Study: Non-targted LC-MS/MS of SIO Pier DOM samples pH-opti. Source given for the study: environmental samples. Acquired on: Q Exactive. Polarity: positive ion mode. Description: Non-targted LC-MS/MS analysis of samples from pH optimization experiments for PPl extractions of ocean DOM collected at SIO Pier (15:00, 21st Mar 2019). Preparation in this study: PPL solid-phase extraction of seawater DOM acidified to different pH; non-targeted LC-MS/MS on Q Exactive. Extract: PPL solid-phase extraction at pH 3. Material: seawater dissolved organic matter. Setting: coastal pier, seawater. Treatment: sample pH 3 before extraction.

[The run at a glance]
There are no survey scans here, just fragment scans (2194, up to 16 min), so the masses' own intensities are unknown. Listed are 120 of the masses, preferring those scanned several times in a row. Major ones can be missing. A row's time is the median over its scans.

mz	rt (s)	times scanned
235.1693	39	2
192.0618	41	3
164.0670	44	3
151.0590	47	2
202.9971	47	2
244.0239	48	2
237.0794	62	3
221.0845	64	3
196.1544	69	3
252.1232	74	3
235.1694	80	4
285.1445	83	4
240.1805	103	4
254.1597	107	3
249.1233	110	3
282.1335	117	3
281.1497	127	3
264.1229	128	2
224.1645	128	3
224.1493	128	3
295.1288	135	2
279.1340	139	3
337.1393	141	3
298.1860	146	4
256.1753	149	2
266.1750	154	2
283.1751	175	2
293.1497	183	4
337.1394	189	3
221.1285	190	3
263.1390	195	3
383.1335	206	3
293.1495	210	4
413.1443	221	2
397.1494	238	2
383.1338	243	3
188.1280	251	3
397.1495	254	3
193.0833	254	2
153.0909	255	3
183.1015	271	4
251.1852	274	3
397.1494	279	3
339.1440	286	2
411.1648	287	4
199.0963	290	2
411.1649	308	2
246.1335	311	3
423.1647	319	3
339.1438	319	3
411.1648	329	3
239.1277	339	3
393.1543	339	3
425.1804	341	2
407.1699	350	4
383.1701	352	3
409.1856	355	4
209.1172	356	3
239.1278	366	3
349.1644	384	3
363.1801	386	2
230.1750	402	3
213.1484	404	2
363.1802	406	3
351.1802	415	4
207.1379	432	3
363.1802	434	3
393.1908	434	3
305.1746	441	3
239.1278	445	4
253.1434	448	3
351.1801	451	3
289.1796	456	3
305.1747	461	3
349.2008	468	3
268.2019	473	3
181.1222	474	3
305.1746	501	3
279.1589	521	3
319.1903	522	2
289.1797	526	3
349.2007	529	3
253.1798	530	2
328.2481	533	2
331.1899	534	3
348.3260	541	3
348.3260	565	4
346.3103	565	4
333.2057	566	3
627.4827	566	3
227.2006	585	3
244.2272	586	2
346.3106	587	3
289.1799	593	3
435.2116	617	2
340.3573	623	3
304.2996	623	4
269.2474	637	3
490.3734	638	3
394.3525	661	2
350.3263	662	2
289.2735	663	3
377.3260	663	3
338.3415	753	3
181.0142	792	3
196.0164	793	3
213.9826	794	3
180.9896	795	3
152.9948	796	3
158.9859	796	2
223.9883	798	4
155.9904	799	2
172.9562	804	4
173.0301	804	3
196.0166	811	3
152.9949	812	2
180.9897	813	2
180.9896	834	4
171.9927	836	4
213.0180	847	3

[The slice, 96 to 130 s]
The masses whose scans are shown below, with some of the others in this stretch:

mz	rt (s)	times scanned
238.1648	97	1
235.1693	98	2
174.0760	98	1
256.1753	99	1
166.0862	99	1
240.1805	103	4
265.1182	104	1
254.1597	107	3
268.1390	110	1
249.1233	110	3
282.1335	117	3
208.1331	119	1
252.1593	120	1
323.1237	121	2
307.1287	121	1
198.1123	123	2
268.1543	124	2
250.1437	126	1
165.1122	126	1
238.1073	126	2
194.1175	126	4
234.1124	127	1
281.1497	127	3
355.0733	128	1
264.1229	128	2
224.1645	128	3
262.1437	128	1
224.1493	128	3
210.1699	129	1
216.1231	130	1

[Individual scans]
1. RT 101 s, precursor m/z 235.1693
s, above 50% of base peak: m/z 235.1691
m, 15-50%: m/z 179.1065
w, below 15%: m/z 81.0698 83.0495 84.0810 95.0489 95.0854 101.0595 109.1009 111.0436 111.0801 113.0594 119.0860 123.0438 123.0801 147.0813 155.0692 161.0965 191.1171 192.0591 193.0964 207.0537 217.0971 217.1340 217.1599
Ion C15H23O2+, likely [M+H]+ of C15H22O2; structure open.
Peaks:
- 235.1691 C15H23O2+ (precursor)
- 179.1065 C11H15O2+ (C4H8 lost)
- 123.0438 C7H7O2+
- 113.0594 C6H9O2+
- 111.0436 C6H7O2+

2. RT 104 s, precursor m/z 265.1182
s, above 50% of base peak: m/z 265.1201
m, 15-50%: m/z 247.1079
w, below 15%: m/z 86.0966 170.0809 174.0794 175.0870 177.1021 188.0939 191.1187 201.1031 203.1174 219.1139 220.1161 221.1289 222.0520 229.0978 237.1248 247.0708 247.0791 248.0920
Losses from the precursor: H2O to 247.1079, 2 H2O to 229.0978. Ranked ion formulas (unconfirmed): C13H17N2O4+, score 0.95. Top candidate: [M+H]+ of C13H16N2O4. Under C13H17N2O4+: peaks explained: 248.0920 C13H14NO4+, 247.1079 C13H15N2O3+, 229.0978 C13H13N2O2+, 221.1289 C12H17N2O2+, 203.1174 C12H15N2O+, 177.1021 C10H13N2O+, 175.0870 C10H11N2O+, 170.0809 C8H12NO3+, 86.0966 C5H12N+.

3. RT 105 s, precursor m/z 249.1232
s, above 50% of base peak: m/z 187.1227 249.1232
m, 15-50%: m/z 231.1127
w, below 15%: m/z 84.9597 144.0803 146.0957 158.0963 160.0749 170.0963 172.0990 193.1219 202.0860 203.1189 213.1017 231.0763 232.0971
Ion C13H17N2O3+, likely [M+H]+ of C13H16N2O3; structure open.
Peaks:
- 249.1232 C13H17N2O3+ (precursor)
- 231.1127 C13H15N2O2+ (H2O lost)
- 213.1017 C13H13N2O+ (2 H2O lost)
- 202.0860 C12H12NO2+ (CH5NO lost)
- 193.1219 C12H17O2+ (CN2O lost)
- 187.1227 C12H15N2+ (CH2O3 lost)
- 172.0990 C11H12N2+•
- 160.0749 C10H10NO+ (C3H7NO2 lost)
- 158.0963 C11H12N+ (C2H5NO3 lost)
- 144.0803 C10H10N+

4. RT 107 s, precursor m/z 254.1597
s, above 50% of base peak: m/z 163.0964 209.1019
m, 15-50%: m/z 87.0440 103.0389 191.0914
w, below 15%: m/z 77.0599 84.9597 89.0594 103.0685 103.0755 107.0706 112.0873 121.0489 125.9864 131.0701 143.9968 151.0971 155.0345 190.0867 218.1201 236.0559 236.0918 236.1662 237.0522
Ion C10H24NO6+, likely [M+NH4]+ of C10H20O6; structure open.
Chance of each structure for C10H20O6 [M+NH4]+:
- ethyl 2-[2-[2-(2-hydroxyethoxy)ethoxy]ethoxy]acetate, CCOC(=O)COCCOCCOCCO (0.23)
- none of these (0.77)
Peaks:
- 209.1019 C8H17O6+ (C2H7N lost)
- 191.0914 C8H15O5+
- 163.0964 C7H15O4+ (C3H9NO2 lost)
- 107.0706 C4H11O3+
- 103.0755 C5H11O2+
- 103.0389 C4H7O3+
- 89.0594 C4H9O2+
- 87.0440 C4H7O2+
- 77.0599 C3H9O2+

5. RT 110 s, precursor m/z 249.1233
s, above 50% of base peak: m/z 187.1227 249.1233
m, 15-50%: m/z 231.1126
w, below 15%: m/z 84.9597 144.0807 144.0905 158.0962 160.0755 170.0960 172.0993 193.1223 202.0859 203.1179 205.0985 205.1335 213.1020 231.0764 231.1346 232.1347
Ion C13H17N2O3+, likely [M+H]+ of C13H16N2O3; structure open.
Peaks:
- 249.1233 C13H17N2O3+ (precursor)
- 231.1126 C13H15N2O2+ (H2O lost)
- 213.1020 C13H13N2O+ (2 H2O lost)
- 203.1179 C12H15N2O+ (CH2O2 lost)
- 202.0859 C12H12NO2+ (CH5NO lost)
- 193.1223 C12H17O2+ (CN2O lost)
- 187.1227 C12H15N2+ (CH2O3 lost)
- 172.0993 C11H12N2+•
- 160.0755 C10H10NO+ (C3H7NO2 lost)
- 158.0962 C11H12N+ (C2H5NO3 lost)
- 144.0807 C10H10N+

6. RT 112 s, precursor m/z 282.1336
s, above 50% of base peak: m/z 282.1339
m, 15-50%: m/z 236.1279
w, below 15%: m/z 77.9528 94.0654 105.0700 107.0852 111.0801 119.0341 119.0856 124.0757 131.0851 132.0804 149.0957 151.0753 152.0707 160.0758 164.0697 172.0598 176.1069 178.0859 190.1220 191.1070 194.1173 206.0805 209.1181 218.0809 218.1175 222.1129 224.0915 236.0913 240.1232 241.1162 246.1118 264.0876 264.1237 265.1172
Ion C14H20NO5+, likely [M+H]+ of C14H19NO5; structure open. Class: Carboxylic acids and derivatives.
Chance of each structure for C14H19NO5 [M+H]+:
- CC(=O)C=CC=C(C)C1CNC(C(=O)O)C1CC(=O)O (in silico) (0.22)
- none of these (0.78)
Peaks:
- 282.1339 C14H20NO5+ (precursor)
- 264.1237 C14H18NO4+ (H2O lost)
- 246.1118 C14H16NO3+ (2 H2O lost)
- 240.1232 C12H18NO4+ (C2H2O lost)
- 236.1279 C13H18NO3+ (CH2O2 lost)
- 236.0913 C12H14NO4+ (C2H6O lost)
- 224.0915 C11H14NO4+ (C3H6O lost)
- 222.1129 C12H16NO3+ (C2H4O2 lost)
- 218.1175 C13H16NO2+ (CH2O2 + H2O lost)
- 218.0809 C12H12NO3+
- 206.0805 C11H12NO3+ (C3H8O2 lost)
- 194.1173 C11H16NO2+ (C3H4O3 lost)
- 191.1070 C12H15O2+ (C2H5NO3 lost)
- 190.1220 C12H16NO+ (C2H4O4 lost)
- 178.0859 C10H12NO2+
- 176.1069 C11H14NO+
- 164.0697 C9H10NO2+
- 160.0758 C10H10NO+
- 152.0707 C8H10NO2+
- 151.0753 C9H11O2+
- 149.0957 C10H13O+
- 132.0804 C9H10N+
- 131.0851 C10H11+
- 119.0856 C9H11+
- 111.0801 C7H11O+
- 107.0852 C8H11+
- 105.0700 C8H9+
- 94.0654 C6H8N+

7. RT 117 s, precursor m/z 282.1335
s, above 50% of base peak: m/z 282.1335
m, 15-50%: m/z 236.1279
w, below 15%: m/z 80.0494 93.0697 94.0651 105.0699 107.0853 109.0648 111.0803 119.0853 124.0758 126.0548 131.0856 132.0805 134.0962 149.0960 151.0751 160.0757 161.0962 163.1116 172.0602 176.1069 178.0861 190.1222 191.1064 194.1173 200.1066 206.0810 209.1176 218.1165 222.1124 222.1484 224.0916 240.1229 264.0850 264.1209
Ion C14H20NO5+, likely [M+H]+ of C14H19NO5; structure open. Class: Carboxylic acids and derivatives.
Chance of each structure for C14H19NO5 [M+H]+:
- CC(=O)C=CC=C(C)C1CNC(C(=O)O)C1CC(=O)O (in silico) (0.22)
- none of these (0.78)
Peaks:
- 282.1335 C14H20NO5+ (precursor)
- 240.1229 C12H18NO4+ (C2H2O lost)
- 236.1279 C13H18NO3+ (CH2O2 lost)
- 224.0916 C11H14NO4+ (C3H6O lost)
- 222.1124 C12H16NO3+ (C2H4O2 lost)
- 218.1165 C13H16NO2+ (CH2O2 + H2O lost)
- 209.1176 C12H17O3+ (C2H3NO2 lost)
- 194.1173 C11H16NO2+ (C3H4O3 lost)
- 191.1064 C12H15O2+ (C2H5NO3 lost)
- 190.1222 C12H16NO+ (C2H4O4 lost)
- 178.0861 C10H12NO2+
- 176.1069 C11H14NO+
- 163.1116 C11H15O+
- 160.0757 C10H10NO+
- 151.0751 C9H11O2+
- 149.0960 C10H13O+
- 132.0805 C9H10N+
- 131.0856 C10H11+
- 126.0548 C6H8NO2+
- 119.0853 C9H11+
- 111.0803 C7H11O+
- 107.0853 C8H11+
- 105.0699 C8H9+
- 94.0651 C6H8N+
- 80.0494 C5H6N+

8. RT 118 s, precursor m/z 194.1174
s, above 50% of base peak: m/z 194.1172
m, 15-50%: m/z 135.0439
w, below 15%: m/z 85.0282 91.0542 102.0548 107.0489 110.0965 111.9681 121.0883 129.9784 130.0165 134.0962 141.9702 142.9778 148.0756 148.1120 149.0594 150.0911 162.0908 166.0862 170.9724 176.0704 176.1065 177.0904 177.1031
The ion is C11H16NO2+.
Peaks:
- 194.1172 C11H16NO2+ (precursor)
- 177.0904 C11H13O2+ (NH3 lost)
- 176.1065 C11H14NO+ (H2O lost)
- 166.0862 C9H12NO2+ (C2H4 lost)
- 148.1120 C10H14N+ (CH2O2 lost)
- 148.0756 C9H10NO+ (C2H6O lost)
- 135.0439 C8H7O2+ (C3H9N lost)
- 107.0489 C7H7O+ (C4H9NO lost)
- 102.0548 C4H8NO2+ (C7H8 lost)
- 91.0542 C7H7+

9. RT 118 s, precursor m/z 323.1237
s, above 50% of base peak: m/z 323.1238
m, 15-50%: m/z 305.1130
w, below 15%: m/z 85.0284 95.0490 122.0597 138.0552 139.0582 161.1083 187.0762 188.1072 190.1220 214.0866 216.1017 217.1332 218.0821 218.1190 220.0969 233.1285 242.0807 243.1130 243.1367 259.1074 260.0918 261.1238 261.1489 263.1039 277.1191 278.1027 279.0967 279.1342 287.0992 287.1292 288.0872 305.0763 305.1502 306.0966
The ion is C15H19N2O6+.
Peaks:
- 323.1238 C15H19N2O6+ (precursor)
- 306.0966 C15H16NO6+ (NH3 lost)
- 305.1130 C15H17N2O5+ (H2O lost)
- 288.0872 C15H14NO5+ (H2O + NH3 lost)
- 279.1342 C14H19N2O4+ (CO2 lost)
- 279.0967 C13H15N2O5+ (C2H4O lost)
- 278.1027 C14H16NO5+ (CH3NO lost)
- 261.1238 C14H17N2O3+ (CH2O3 lost)
- 260.0918 C14H14NO4+ (CH5NO2 lost)
- 259.1074 C14H15N2O3+ (CH2O2 + H2O lost)
- 243.1130 C14H15N2O2+ (CH4O4 lost)
- 242.0807 C14H12NO3+
- 233.1285 C13H17N2O2+ (C2H2O4 lost)
- 220.0969 C12H14NO3+
- 217.1332 C13H17N2O+
- 216.1017 C13H14NO2+
- 214.0866 C13H12NO2+
- 190.1220 C12H16NO+
- 188.1072 C12H14NO+
- 187.0762 C12H11O2+
- 138.0552 C7H8NO2+
- 122.0597 C7H8NO+
- 95.0490 C6H7O+
- 85.0284 C4H5O2+

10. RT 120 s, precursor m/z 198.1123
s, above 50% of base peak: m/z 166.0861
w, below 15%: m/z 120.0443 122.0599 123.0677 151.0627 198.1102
Ion C10H16NO3+, likely [M+H]+ of C10H15NO3; structure open.
Peaks:
- 198.1102 C10H16NO3+ (precursor)
- 166.0861 C9H12NO2+ (CH4O lost)
- 151.0627 C8H9NO2+•

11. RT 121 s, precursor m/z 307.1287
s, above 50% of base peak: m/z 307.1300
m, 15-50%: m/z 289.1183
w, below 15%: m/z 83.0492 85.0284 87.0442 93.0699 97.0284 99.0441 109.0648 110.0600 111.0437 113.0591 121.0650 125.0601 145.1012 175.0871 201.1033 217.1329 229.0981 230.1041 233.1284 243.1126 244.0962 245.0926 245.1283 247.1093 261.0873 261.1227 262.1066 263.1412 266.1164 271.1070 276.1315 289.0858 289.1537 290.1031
The ion is C15H19N2O5+.
Peaks:
- 307.1300 C15H19N2O5+ (precursor)
- 289.1183 C15H17N2O4+ (H2O lost)
- 271.1070 C15H15N2O3+ (2 H2O lost)
- 262.1066 C14H16NO4+ (CH3NO lost)
- 261.1227 C14H17N2O3+ (CH2O2 lost)
- 245.1283 C14H17N2O2+ (CH2O3 lost)
- 244.0962 C14H14NO3+ (CH5NO2 lost)
- 243.1126 C14H15N2O2+ (CH2O2 + H2O lost)
- 233.1284 C13H17N2O2+ (C2H2O3 lost)
- 175.0871 C10H11N2O+
- 125.0601 C7H9O2+
- 121.0650 C8H9O+
- 110.0600 C6H8NO+
- 99.0441 C5H7O2+
- 85.0284 C4H5O2+
- 83.0492 C5H7O+

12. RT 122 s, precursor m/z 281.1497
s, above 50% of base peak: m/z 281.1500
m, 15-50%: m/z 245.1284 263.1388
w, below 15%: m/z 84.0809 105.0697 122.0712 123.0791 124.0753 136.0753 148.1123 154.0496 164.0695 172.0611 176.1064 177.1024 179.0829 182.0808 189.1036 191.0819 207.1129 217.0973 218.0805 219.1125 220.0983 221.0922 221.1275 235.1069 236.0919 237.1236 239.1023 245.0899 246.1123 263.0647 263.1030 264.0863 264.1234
The ion is C14H21N2O4+.
Chance of each structure for C14H20N2O4 [M+H]+:
- NCCCC(NC(Cc1ccccc1)C(=O)O)C(=O)O (0.15)
- 2,5-bis(propylamino)terephthalic acid, CCCNc1cc(C(=O)O)c(NCCC)cc1C(=O)O (0.09)
- none of these (0.76)
Peaks:
- 281.1500 C14H21N2O4+ (precursor)
- 264.1234 C14H18NO4+ (NH3 lost)
- 263.1388 C14H19N2O3+ (H2O lost)
- 245.1284 C14H17N2O2+ (2 H2O lost)
- 237.1236 C12H17N2O3+ (C2H4O lost)
- 236.0919 C12H14NO4+ (C2H7N lost)
- 235.1069 C12H15N2O3+ (C2H6O lost)
- 221.0922 C11H13N2O3+ (C3H8O lost)
- 219.1125 C12H15N2O2+ (C2H6O2 lost)
- 218.0805 C12H12NO3+
- 217.0973 C12H13N2O2+
- 207.1129 C11H15N2O2+ (C3H6O2 lost)
- 191.0819 C10H11N2O2+ (C4H10O2 lost)
- 182.0808 C9H12NO3+ (C5H9NO lost)
- 177.1024 C10H13N2O+
- 154.0496 C7H8NO3+
- 136.0753 C8H10NO+

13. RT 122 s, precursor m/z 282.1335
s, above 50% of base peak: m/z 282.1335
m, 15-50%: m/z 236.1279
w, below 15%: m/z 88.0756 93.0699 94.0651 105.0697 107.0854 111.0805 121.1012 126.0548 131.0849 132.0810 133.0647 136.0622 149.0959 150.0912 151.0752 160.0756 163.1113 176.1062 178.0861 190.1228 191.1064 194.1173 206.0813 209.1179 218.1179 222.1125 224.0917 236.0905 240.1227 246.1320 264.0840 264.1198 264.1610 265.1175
Ion C14H20NO5+, likely [M+H]+ of C14H19NO5; structure open. Class: Carboxylic acids and derivatives.
Chance of each structure for C14H19NO5 [M+H]+:
- CC(=O)C=CC=C(C)C1CNC(C(=O)O)C1CC(=O)O (in silico) (0.22)
- none of these (0.78)
Peaks:
- 282.1335 C14H20NO5+ (precursor)
- 240.1227 C12H18NO4+ (C2H2O lost)
- 236.1279 C13H18NO3+ (CH2O2 lost)
- 224.0917 C11H14NO4+ (C3H6O lost)
- 222.1125 C12H16NO3+ (C2H4O2 lost)
- 218.1179 C13H16NO2+ (CH2O2 + H2O lost)
- 209.1179 C12H17O3+ (C2H3NO2 lost)
- 206.0813 C11H12NO3+ (C3H8O2 lost)
- 194.1173 C11H16NO2+ (C3H4O3 lost)
- 191.1064 C12H15O2+ (C2H5NO3 lost)
- 190.1228 C12H16NO+ (C2H4O4 lost)
- 178.0861 C10H12NO2+
- 176.1062 C11H14NO+
- 163.1113 C11H15O+
- 160.0756 C10H10NO+
- 151.0752 C9H11O2+
- 150.0912 C9H12NO+
- 149.0959 C10H13O+
- 133.0647 C9H9O+
- 132.0810 C9H10N+
- 131.0849 C10H11+
- 126.0548 C6H8NO2+
- 121.1012 C9H13+
- 111.0805 C7H11O+
- 107.0854 C8H11+
- 105.0697 C8H9+
- 94.0651 C6H8N+
- 93.0699 C7H9+
- 88.0756 C4H10NO+

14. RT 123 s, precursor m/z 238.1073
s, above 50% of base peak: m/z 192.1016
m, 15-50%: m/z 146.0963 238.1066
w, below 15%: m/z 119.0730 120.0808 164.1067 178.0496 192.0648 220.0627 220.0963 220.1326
Ion C12H16NO4+, likely [M+H]+ of C12H15NO4; structure open. Class: Carboxylic acids and derivatives.
Peaks:
- 238.1066 C12H16NO4+ (precursor)
- 220.0963 C12H14NO3+ (H2O lost)
- 192.1016 C11H14NO2+ (CH2O2 lost)
- 164.1067 C10H14NO+ (C2H2O3 lost)
- 146.0963 C10H12N+ (C2H4O4 lost)
- 120.0808 C8H10N+

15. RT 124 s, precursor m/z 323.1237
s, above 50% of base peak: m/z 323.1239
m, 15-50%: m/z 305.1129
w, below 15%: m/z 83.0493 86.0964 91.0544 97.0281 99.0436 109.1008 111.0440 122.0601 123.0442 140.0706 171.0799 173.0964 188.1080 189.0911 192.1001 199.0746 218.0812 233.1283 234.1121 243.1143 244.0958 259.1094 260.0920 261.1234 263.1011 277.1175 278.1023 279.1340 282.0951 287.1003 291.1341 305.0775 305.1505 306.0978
The ion is C15H19N2O6+.
Peaks:
- 323.1239 C15H19N2O6+ (precursor)
- 306.0978 C15H16NO6+ (NH3 lost)
- 305.1129 C15H17N2O5+ (H2O lost)
- 279.1340 C14H19N2O4+ (CO2 lost)
- 278.1023 C14H16NO5+ (CH3NO lost)
- 277.1175 C14H17N2O4+ (CH2O2 lost)
- 261.1234 C14H17N2O3+ (CH2O3 lost)
- 260.0920 C14H14NO4+ (CH5NO2 lost)
- 244.0958 C14H14NO3+ (CH5NO3 lost)
- 234.1121 C13H16NO3+ (C2H3NO3 lost)
- 233.1283 C13H17N2O2+ (C2H2O4 lost)
- 218.0812 C12H12NO3+
- 199.0746 C13H11O2+
- 189.0911 C12H13O2+
- 173.0964 C12H13O+
- 171.0799 C12H11O+
- 140.0706 C7H10NO2+
- 123.0442 C7H7O2+
- 122.0601 C7H8NO+
- 111.0440 C6H7O2+
- 109.1008 C8H13+
- 99.0436 C5H7O2+
- 97.0281 C5H5O2+
- 91.0544 C7H7+
- 86.0964 C5H12N+
- 83.0493 C5H7O+

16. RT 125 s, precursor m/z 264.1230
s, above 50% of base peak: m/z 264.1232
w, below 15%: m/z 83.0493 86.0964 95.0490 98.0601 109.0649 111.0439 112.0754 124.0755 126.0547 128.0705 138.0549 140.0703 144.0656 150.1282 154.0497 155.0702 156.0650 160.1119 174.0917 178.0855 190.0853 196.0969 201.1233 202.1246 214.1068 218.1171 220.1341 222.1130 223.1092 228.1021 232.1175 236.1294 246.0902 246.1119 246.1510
The ion is C14H18NO4+.
Peaks:
- 264.1232 C14H18NO4+ (precursor)
- 246.1119 C14H16NO3+ (H2O lost)
- 228.1021 C14H14NO2+ (2 H2O lost)
- 222.1130 C12H16NO3+ (C2H2O lost)
- 218.1171 C13H16NO2+ (CH2O2 lost)
- 214.1068 C10H16NO4+ (C4H2 lost)
- 196.0969 C10H14NO3+ (C4H4O lost)
- 190.0853 C11H12NO2+ (C3H6O2 lost)
- 178.0855 C10H12NO2+ (C4H6O2 lost)
- 174.0917 C11H12NO+ (C3H6O3 lost)
- 160.1119 C11H14N+
- 156.0650 C7H10NO3+
- 155.0702 C8H11O3+
- 154.0497 C7H8NO3+
- 150.1282 C10H16N+
- 144.0656 C6H10NO3+
- 140.0703 C7H10NO2+
- 138.0549 C7H8NO2+
- 128.0705 C6H10NO2+
- 126.0547 C6H8NO2+
- 124.0755 C7H10NO+
- 112.0754 C6H10NO+
- 111.0439 C6H7O2+
- 109.0649 C7H9O+
- 98.0601 C5H8NO+
- 95.0490 C6H7O+
- 86.0964 C5H12N+
- 83.0493 C5H7O+

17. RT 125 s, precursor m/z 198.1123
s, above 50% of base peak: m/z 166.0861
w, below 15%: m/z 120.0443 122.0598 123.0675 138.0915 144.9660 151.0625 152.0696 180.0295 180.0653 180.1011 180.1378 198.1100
Ion C10H16NO3+, likely [M+H]+ of C10H15NO3; structure open.
Peaks:
- 198.1100 C10H16NO3+ (precursor)
- 166.0861 C9H12NO2+ (CH4O lost)
- 151.0625 C8H9NO2+•

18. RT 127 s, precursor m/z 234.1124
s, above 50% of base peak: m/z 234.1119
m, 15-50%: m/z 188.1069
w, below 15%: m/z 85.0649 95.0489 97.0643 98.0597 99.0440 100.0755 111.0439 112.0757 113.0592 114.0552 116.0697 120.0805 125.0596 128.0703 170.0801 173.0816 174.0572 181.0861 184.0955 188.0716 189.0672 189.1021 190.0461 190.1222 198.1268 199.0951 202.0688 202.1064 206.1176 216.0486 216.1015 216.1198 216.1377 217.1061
The ion is C13H16NO3+.
Peaks:
- 234.1119 C13H16NO3+ (precursor)
- 216.1015 C13H14NO2+ (H2O lost)
- 206.1176 C12H16NO2+ (CO lost)
- 190.1222 C12H16NO+ (CO2 lost)
- 188.1069 C12H14NO+ (CH2O2 lost)
- 181.0861 C10H13O3+ (C3H3N lost)
- 170.0801 C8H12NO3+ (C5H4 lost)
- 128.0703 C6H10NO2+
- 125.0596 C7H9O2+
- 116.0697 C5H10NO2+
- 114.0552 C5H8NO2+
- 113.0592 C6H9O2+
- 100.0755 C5H10NO+
- 99.0440 C5H7O2+
- 98.0597 C5H8NO+
- 97.0643 C6H9O+
- 95.0489 C6H7O+
- 85.0649 C5H9O+

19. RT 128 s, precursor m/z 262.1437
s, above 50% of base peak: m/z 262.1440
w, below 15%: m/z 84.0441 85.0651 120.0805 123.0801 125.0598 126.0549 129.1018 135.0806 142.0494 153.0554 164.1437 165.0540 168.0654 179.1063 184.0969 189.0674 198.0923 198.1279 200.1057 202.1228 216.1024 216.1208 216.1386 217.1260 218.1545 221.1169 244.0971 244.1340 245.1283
The ion is C15H20NO3+.
Peaks:
- 262.1440 C15H20NO3+ (precursor)
- 244.1340 C15H18NO2+ (H2O lost)
- 221.1169 C13H17O3+ (C2H3N lost)
- 218.1545 C14H20NO+ (CO2 lost)
- 216.1386 C14H18NO+ (CH2O2 lost)
- 216.1024 C13H14NO2+ (C2H6O lost)
- 202.1228 C13H16NO+ (C2H4O2 lost)
- 198.1279 C14H16N+ (CH2O2 + H2O lost)
- 184.0969 C9H14NO3+ (C6H6 lost)
- 179.1063 C11H15O2+ (C4H5NO lost)
- 168.0654 C8H10NO3+ (C7H10 lost)
- 165.0540 C9H9O3+ (C6H11N lost)
- 164.1437 C11H18N+ (C4H2O3 lost)
- 153.0554 C8H9O3+
- 142.0494 C6H8NO3+
- 135.0806 C9H11O+
- 126.0549 C6H8NO2+
- 125.0598 C7H9O2+
- 123.0801 C8H11O+
- 120.0805 C8H10N+
- 85.0651 C5H9O+
- 84.0441 C4H6NO+

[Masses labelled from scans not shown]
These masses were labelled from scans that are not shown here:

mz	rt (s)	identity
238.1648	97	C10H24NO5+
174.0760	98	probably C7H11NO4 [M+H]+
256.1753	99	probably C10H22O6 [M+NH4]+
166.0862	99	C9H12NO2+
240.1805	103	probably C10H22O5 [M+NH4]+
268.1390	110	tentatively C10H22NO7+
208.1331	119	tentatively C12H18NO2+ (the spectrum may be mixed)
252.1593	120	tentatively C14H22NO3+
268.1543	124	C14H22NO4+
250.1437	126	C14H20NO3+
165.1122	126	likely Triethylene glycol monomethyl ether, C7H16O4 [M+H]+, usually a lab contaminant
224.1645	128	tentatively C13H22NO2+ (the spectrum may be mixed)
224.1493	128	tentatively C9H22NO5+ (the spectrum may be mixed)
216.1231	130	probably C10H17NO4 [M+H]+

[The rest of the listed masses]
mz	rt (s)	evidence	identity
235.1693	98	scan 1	probably C15H22O2 [M+H]+
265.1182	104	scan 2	unknown
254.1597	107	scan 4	probably C10H20O6 [M+NH4]+
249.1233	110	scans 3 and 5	probably C13H16N2O3 [M+H]+
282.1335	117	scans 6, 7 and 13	probably C14H19NO5 [M+H]+
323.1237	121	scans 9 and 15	C15H19N2O6+
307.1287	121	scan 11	C15H19N2O5+
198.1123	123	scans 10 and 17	probably C10H15NO3 [M+H]+
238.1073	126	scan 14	probably C12H15NO4 [M+H]+
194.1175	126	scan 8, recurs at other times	C11H16NO2+ (perhaps background, or a peak's tail)
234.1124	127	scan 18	C13H16NO3+
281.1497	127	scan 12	C14H21N2O4+
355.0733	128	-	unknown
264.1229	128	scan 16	C14H18NO4+
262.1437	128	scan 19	C15H20NO3+
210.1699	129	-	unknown